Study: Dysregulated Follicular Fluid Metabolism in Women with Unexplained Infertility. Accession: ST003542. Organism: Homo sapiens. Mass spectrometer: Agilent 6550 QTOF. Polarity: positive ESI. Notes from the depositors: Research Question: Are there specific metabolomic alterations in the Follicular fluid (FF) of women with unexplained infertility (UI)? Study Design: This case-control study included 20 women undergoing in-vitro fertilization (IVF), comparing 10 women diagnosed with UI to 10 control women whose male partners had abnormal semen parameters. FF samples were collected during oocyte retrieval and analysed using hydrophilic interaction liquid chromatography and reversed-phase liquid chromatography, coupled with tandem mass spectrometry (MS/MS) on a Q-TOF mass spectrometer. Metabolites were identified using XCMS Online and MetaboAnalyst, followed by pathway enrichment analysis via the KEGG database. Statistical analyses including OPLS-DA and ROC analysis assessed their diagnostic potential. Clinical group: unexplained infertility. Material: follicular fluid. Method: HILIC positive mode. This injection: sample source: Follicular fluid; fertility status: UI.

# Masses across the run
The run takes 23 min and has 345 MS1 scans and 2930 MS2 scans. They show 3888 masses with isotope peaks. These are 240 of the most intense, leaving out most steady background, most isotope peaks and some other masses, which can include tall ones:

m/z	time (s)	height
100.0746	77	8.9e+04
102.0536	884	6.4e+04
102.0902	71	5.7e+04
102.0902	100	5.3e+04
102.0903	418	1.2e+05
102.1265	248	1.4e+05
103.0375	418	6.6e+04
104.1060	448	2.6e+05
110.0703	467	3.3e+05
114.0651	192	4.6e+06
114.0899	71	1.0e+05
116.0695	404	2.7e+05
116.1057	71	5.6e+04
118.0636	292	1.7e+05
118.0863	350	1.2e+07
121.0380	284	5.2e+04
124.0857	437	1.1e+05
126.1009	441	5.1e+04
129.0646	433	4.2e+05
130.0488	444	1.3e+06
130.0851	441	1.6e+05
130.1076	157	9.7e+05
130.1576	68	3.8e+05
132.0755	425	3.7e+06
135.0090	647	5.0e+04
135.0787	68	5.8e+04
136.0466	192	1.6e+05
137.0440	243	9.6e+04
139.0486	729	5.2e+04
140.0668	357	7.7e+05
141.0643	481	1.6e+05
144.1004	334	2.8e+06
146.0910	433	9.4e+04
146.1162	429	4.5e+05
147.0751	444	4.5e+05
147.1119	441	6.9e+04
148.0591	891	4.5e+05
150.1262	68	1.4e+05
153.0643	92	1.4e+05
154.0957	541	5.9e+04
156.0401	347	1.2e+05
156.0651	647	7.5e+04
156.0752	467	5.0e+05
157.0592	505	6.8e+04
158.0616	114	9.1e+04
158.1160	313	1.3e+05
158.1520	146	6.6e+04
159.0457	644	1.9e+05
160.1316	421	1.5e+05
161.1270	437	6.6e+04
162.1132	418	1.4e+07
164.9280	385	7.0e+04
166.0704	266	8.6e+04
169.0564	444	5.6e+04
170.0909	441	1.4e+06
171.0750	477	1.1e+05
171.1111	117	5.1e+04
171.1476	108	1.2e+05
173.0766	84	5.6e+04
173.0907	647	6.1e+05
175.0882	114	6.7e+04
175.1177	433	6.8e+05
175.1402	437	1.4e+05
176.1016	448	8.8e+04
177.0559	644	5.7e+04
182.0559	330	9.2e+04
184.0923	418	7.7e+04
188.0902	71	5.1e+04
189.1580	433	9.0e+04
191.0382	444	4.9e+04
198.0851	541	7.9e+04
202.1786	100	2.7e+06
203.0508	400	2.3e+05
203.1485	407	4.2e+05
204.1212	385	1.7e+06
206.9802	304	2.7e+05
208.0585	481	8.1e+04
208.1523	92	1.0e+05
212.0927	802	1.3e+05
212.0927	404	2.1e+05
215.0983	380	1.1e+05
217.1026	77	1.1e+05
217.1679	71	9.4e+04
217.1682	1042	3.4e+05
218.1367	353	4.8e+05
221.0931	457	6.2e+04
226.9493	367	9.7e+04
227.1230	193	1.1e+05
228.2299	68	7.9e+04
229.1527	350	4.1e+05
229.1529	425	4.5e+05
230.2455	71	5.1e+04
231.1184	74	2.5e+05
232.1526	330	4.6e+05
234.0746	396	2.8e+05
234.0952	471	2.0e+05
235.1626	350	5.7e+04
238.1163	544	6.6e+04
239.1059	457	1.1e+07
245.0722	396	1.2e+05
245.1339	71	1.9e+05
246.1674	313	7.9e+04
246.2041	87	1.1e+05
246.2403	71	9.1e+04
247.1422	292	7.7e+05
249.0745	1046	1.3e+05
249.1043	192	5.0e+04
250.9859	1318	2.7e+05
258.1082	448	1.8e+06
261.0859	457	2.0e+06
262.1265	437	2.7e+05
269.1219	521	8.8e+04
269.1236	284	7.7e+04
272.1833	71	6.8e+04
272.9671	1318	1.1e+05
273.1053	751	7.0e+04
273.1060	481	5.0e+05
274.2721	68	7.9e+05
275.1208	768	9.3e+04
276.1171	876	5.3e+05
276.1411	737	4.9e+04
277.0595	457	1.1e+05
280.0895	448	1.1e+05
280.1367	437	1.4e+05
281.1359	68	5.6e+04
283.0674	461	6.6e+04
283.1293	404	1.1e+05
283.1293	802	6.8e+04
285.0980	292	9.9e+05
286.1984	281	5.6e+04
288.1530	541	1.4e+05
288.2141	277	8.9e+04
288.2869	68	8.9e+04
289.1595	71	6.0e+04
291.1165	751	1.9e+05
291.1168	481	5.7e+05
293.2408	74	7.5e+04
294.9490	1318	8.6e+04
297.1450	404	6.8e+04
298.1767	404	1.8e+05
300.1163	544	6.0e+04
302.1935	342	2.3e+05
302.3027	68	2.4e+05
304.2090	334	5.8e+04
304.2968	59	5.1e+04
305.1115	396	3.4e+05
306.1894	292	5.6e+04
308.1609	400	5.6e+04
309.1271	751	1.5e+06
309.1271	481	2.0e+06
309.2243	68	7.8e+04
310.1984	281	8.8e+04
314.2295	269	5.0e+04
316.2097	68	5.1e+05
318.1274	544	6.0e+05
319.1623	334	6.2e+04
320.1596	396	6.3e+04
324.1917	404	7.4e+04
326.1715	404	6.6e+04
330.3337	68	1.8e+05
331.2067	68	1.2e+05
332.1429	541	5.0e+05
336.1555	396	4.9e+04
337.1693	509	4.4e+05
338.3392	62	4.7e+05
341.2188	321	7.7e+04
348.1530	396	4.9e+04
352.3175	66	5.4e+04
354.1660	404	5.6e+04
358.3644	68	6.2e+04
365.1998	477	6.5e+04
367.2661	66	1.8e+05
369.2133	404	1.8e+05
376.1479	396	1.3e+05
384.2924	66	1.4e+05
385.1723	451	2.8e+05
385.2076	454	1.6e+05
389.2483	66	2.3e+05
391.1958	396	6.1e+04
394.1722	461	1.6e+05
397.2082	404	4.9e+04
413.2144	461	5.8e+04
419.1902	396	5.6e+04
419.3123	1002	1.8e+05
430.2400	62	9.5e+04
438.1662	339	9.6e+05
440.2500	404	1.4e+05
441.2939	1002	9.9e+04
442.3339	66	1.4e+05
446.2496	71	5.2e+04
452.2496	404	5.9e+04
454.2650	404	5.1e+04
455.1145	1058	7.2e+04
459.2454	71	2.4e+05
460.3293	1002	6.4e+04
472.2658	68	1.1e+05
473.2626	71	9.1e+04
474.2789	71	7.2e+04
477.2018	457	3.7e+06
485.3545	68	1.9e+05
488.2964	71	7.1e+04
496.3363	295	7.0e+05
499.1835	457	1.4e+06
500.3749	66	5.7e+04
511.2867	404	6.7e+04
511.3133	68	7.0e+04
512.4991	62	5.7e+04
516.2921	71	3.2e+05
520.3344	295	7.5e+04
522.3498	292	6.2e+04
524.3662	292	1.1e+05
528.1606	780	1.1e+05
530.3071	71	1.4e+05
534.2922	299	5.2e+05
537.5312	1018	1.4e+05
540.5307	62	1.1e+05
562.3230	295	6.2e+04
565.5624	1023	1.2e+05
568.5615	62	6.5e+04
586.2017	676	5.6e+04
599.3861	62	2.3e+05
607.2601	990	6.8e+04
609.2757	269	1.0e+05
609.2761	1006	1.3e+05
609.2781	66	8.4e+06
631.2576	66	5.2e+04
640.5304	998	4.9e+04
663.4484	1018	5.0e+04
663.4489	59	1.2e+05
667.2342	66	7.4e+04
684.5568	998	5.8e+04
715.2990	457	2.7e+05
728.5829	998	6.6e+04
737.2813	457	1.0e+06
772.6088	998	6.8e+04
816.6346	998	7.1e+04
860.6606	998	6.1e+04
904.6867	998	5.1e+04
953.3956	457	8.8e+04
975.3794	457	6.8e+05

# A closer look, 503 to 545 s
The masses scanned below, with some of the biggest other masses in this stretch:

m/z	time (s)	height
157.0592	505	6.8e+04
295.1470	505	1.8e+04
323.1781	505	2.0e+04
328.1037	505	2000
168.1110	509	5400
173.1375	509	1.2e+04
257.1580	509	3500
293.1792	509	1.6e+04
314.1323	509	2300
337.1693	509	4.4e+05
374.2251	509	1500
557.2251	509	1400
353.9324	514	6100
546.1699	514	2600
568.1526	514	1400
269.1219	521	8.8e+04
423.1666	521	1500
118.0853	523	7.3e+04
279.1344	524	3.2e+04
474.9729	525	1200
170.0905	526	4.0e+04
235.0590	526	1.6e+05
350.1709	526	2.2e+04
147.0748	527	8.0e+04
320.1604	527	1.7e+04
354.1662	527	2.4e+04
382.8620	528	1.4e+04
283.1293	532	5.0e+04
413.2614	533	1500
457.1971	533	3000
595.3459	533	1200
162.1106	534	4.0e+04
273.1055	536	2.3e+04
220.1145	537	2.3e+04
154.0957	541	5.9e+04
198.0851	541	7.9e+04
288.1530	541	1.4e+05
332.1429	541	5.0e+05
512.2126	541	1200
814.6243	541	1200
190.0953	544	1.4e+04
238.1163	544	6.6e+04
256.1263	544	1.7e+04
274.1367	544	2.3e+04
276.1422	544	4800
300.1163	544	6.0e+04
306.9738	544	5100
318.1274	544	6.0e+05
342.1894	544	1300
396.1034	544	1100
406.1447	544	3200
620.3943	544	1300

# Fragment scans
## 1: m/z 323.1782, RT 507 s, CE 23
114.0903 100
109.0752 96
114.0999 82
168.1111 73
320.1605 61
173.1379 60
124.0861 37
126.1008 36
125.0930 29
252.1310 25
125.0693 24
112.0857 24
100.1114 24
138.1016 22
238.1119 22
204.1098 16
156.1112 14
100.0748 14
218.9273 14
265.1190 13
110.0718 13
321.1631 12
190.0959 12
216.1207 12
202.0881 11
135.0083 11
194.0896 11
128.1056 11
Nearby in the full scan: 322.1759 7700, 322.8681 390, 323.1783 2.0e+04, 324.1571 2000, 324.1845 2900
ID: By mass alone: 173.1379 C7H17N4O+, 168.1111 C8H14N3O+, 156.1112 C7H14N3O+, 126.1008 C6H12N3+, 112.0857 C5H10N3+, 109.0752 C6H9N2+, 100.1114 C6H14N+. No confident formula. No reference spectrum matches.

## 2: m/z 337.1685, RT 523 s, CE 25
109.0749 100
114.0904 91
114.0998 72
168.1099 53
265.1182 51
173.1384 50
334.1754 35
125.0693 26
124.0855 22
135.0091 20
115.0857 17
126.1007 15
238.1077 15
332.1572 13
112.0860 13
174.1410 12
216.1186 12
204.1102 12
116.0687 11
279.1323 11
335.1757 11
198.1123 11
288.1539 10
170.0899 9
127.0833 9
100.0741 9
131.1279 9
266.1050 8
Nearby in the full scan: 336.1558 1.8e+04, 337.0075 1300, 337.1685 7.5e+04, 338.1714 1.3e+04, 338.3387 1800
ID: By mass alone: 131.1279 C5H15N4+, 126.1007 C6H12N3+, 124.0855 C6H10N3+, 116.0687 C5H10NO2+, 115.0857 C5H11N2O+, 109.0749 C6H9N2+. No confident formula. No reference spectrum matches.

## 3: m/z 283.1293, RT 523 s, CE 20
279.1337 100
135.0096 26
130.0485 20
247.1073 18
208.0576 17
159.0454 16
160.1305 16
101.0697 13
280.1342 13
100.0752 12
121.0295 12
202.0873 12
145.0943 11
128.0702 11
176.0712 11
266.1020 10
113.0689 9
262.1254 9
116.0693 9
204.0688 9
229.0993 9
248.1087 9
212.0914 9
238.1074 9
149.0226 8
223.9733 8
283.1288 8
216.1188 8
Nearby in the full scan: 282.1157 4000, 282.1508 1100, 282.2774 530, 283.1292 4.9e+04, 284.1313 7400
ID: Likely metal adduct ion.

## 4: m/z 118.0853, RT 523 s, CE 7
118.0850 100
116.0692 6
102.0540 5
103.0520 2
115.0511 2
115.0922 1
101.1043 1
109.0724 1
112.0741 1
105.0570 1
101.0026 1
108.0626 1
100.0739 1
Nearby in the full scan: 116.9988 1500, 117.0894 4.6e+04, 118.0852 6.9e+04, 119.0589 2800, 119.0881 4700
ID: Ion formula C5H12NO2+; adduct and structure open. A better scan would help confirm this.

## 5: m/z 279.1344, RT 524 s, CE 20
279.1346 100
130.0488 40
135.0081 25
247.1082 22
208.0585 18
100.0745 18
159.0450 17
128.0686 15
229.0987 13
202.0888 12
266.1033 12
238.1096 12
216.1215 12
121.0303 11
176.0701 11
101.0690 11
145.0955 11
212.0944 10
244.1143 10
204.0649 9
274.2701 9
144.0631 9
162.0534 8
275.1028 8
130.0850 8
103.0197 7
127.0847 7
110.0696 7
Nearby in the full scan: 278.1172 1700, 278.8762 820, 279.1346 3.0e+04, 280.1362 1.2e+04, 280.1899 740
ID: Losses from the precursor: CH4O to 247.1082. By mass alone: 145.0955 C6H13N2O2+, 130.0488 C5H8NO3+, 110.0696 C5H8N3+. No confident formula. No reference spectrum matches.

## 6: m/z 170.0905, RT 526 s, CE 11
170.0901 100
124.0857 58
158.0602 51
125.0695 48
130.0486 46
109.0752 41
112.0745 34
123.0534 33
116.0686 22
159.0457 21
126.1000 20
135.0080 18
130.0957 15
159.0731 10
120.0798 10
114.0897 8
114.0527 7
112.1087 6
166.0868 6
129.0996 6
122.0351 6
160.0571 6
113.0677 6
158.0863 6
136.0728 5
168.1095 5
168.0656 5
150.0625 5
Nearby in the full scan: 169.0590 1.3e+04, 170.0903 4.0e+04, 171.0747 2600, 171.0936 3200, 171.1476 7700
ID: Likely formula C7H11N3O2 ([M+H]+, ion C7H12N3O2+).

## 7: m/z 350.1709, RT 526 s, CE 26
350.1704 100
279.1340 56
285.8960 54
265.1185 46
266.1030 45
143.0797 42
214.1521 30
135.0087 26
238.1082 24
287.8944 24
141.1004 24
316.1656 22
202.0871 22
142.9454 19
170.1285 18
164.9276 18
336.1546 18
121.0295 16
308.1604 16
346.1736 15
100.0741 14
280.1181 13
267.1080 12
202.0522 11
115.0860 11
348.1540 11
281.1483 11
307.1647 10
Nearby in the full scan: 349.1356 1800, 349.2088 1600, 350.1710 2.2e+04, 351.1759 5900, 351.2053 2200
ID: Losses from the precursor: C2H2O to 308.1604, HNCO to 307.1647. By mass alone: 143.0797 C6H11N2O2+, 115.0860 C5H11N2O+. No confident formula. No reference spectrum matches.

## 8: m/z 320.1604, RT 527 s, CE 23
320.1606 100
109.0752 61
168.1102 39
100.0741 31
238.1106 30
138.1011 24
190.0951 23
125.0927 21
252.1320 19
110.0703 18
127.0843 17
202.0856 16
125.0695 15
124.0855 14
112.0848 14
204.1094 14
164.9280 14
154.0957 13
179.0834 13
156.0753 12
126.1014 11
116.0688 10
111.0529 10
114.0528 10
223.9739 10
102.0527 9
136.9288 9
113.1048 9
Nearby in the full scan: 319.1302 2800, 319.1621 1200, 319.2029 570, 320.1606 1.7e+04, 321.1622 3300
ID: By mass alone: 156.0753 C6H10N3O2+, 154.0957 C7H12N3O+, 138.1011 C7H12N3+, 126.1014 C6H12N3+, 124.0855 C6H10N3+, 116.0688 C5H10NO2+, 109.0752 C6H9N2+. No confident formula. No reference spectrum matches.

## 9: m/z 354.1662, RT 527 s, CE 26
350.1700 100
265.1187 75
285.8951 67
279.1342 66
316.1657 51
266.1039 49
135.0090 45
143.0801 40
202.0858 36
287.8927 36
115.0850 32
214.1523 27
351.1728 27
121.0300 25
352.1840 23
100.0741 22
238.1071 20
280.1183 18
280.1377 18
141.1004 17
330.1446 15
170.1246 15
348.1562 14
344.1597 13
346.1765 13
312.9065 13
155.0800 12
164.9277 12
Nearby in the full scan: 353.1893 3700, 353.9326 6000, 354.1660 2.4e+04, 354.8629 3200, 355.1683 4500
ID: Losses from the precursor: C2H5NO2 to 279.1342. By mass alone: 143.0801 C6H11N2O2+, 115.0850 C5H11N2O+. No confident formula. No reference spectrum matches.

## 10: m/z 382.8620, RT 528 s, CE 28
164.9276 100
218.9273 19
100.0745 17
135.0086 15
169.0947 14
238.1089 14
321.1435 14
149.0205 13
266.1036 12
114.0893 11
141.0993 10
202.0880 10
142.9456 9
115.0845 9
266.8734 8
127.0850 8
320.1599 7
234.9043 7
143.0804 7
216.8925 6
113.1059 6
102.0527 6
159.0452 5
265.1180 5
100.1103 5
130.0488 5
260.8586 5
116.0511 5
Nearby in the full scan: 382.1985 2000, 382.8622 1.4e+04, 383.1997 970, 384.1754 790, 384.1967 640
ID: By mass alone: 143.0804 C6H11N2O2+, 130.0488 C5H8NO3+, 113.1059 C6H13N2+. No confident formula. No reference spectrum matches.

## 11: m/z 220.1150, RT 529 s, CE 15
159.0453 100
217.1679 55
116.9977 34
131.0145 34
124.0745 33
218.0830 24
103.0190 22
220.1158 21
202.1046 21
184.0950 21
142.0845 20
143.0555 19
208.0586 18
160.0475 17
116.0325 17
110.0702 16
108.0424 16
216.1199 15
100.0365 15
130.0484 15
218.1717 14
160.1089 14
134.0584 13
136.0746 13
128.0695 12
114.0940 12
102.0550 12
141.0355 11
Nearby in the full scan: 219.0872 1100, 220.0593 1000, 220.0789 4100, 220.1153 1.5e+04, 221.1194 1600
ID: Ion formula probably C9H18NO5+. A better scan would help confirm this. Much of the strong signal is not assigned to this ion.

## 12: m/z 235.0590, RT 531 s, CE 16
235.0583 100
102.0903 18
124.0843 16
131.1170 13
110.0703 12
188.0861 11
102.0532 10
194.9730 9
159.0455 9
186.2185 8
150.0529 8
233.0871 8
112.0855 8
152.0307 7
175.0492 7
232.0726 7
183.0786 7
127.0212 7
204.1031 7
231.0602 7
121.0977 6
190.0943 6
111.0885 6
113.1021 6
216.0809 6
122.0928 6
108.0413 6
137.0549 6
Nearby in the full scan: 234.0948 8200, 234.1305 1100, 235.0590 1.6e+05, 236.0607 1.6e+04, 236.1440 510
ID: By mass alone: 112.0855 C5H10N3+, 102.0532 C4H8NO2+. No confident formula. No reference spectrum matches.

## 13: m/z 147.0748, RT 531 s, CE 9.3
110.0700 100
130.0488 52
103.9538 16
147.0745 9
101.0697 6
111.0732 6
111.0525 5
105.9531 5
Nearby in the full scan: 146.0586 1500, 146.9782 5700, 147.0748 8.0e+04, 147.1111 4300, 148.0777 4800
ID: Ion formula probably C5H11N2O3+. This ion alone may not settle the call.

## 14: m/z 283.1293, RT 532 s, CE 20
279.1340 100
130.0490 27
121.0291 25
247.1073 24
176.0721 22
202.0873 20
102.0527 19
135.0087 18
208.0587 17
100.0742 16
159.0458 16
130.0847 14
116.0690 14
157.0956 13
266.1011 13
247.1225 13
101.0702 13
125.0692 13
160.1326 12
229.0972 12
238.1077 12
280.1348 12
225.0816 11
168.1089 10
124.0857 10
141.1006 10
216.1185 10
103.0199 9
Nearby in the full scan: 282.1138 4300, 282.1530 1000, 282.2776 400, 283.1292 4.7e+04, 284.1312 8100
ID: Likely metal adduct ion.

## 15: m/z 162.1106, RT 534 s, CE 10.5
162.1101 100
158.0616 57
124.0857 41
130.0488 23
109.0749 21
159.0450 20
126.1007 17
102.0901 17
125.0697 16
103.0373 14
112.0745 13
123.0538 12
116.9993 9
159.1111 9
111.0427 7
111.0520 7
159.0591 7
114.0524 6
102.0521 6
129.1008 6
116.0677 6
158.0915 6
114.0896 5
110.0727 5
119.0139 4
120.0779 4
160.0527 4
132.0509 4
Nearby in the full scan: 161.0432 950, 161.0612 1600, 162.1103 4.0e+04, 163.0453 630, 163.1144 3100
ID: Ion formula probably C7H16NO3+. This spectrum alone may not be enough to confirm it. Much of the strong signal is not assigned to this ion.

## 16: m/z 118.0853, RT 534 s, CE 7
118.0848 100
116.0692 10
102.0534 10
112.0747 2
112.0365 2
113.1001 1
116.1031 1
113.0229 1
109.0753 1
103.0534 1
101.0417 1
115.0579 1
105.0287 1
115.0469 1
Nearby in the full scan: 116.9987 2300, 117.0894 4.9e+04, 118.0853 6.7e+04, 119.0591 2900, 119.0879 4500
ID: Ion formula C5H12NO2+; adduct and structure open.

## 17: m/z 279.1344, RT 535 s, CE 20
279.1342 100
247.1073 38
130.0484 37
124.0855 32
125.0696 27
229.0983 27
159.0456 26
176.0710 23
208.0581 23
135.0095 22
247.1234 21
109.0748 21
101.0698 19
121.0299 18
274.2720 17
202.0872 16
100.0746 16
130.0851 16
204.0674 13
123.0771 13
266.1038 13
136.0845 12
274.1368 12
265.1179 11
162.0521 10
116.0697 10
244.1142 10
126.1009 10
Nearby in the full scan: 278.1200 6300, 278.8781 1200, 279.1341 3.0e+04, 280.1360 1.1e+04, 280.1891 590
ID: Losses from the precursor: CH4O to 247.1073. By mass alone: 130.0484 C5H8NO3+, 126.1009 C6H12N3+, 124.0855 C6H10N3+, 116.0697 C5H10NO2+, 109.0748 C6H9N2+, 101.0698 C4H9N2O+. No confident formula. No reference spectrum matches.

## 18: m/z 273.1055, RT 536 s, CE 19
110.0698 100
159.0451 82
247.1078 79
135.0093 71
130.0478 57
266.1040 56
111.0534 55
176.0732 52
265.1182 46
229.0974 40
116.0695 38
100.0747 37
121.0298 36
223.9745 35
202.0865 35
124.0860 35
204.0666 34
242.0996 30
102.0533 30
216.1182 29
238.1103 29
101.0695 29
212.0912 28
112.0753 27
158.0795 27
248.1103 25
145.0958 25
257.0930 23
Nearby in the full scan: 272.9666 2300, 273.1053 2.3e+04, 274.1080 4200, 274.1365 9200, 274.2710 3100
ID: Losses from the precursor: C6H10O5 to 111.0534. By mass alone: 145.0958 C6H13N2O2+, 116.0695 C5H10NO2+, 112.0753 C6H10NO+, 111.0534 C5H7N2O+, 110.0698 C5H8N3+, 102.0533 C4H8NO2+, 101.0695 C4H9N2O+. No confident formula. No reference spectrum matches.

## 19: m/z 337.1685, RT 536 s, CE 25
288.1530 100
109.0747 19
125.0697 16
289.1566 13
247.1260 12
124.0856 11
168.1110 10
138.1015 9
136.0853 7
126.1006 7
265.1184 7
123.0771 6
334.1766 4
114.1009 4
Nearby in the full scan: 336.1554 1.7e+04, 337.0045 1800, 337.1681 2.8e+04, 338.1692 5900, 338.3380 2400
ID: By mass alone: 168.1110 C8H14N3O+, 136.0853 C7H10N3+, 126.1006 C6H12N3+, 124.0856 C6H10N3+, 109.0747 C6H9N2+. No confident formula. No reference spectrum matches.

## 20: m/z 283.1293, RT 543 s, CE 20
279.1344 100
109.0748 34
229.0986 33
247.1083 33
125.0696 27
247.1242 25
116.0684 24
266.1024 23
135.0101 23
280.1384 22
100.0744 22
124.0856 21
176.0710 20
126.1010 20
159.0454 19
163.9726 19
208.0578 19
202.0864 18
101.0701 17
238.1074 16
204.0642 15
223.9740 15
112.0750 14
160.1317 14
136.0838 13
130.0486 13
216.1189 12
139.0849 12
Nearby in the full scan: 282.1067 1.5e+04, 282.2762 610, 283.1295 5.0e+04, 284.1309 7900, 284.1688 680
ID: Ion formula probably C10H23N2O5S+. A better scan would help confirm this.

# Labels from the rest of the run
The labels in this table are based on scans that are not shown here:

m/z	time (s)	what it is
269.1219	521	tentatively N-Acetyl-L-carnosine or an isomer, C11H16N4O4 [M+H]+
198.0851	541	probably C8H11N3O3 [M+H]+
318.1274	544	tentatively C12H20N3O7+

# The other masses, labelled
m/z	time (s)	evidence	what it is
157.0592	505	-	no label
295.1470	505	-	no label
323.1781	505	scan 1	no label
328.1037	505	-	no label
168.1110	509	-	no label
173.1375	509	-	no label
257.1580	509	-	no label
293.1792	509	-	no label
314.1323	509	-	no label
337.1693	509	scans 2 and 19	no label
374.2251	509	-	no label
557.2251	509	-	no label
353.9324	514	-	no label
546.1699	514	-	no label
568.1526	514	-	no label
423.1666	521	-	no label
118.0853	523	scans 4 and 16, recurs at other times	probably C5H12NO2+ (perhaps background, or a peak's tail)
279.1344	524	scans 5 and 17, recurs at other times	no label (perhaps background, or a peak's tail)
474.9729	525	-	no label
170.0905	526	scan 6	probably C7H11N3O2 [M+H]+
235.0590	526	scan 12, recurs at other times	no label (perhaps background, or a peak's tail)
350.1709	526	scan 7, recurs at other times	no label (perhaps background, or a peak's tail)
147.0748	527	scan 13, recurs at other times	tentatively C5H11N2O3+ (perhaps background, or a peak's tail)
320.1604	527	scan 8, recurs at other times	no label (perhaps background, or a peak's tail)
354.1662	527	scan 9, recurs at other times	no label (perhaps background, or a peak's tail)
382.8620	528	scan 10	no label
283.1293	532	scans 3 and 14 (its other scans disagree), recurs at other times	probably a metal adduct ion (perhaps background, or a peak's tail)
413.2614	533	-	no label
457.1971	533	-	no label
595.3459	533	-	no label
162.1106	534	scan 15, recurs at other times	tentatively C7H16NO3+ (the spectrum may be mixed) (perhaps background, or a peak's tail)
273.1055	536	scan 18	no label
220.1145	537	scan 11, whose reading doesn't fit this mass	no label
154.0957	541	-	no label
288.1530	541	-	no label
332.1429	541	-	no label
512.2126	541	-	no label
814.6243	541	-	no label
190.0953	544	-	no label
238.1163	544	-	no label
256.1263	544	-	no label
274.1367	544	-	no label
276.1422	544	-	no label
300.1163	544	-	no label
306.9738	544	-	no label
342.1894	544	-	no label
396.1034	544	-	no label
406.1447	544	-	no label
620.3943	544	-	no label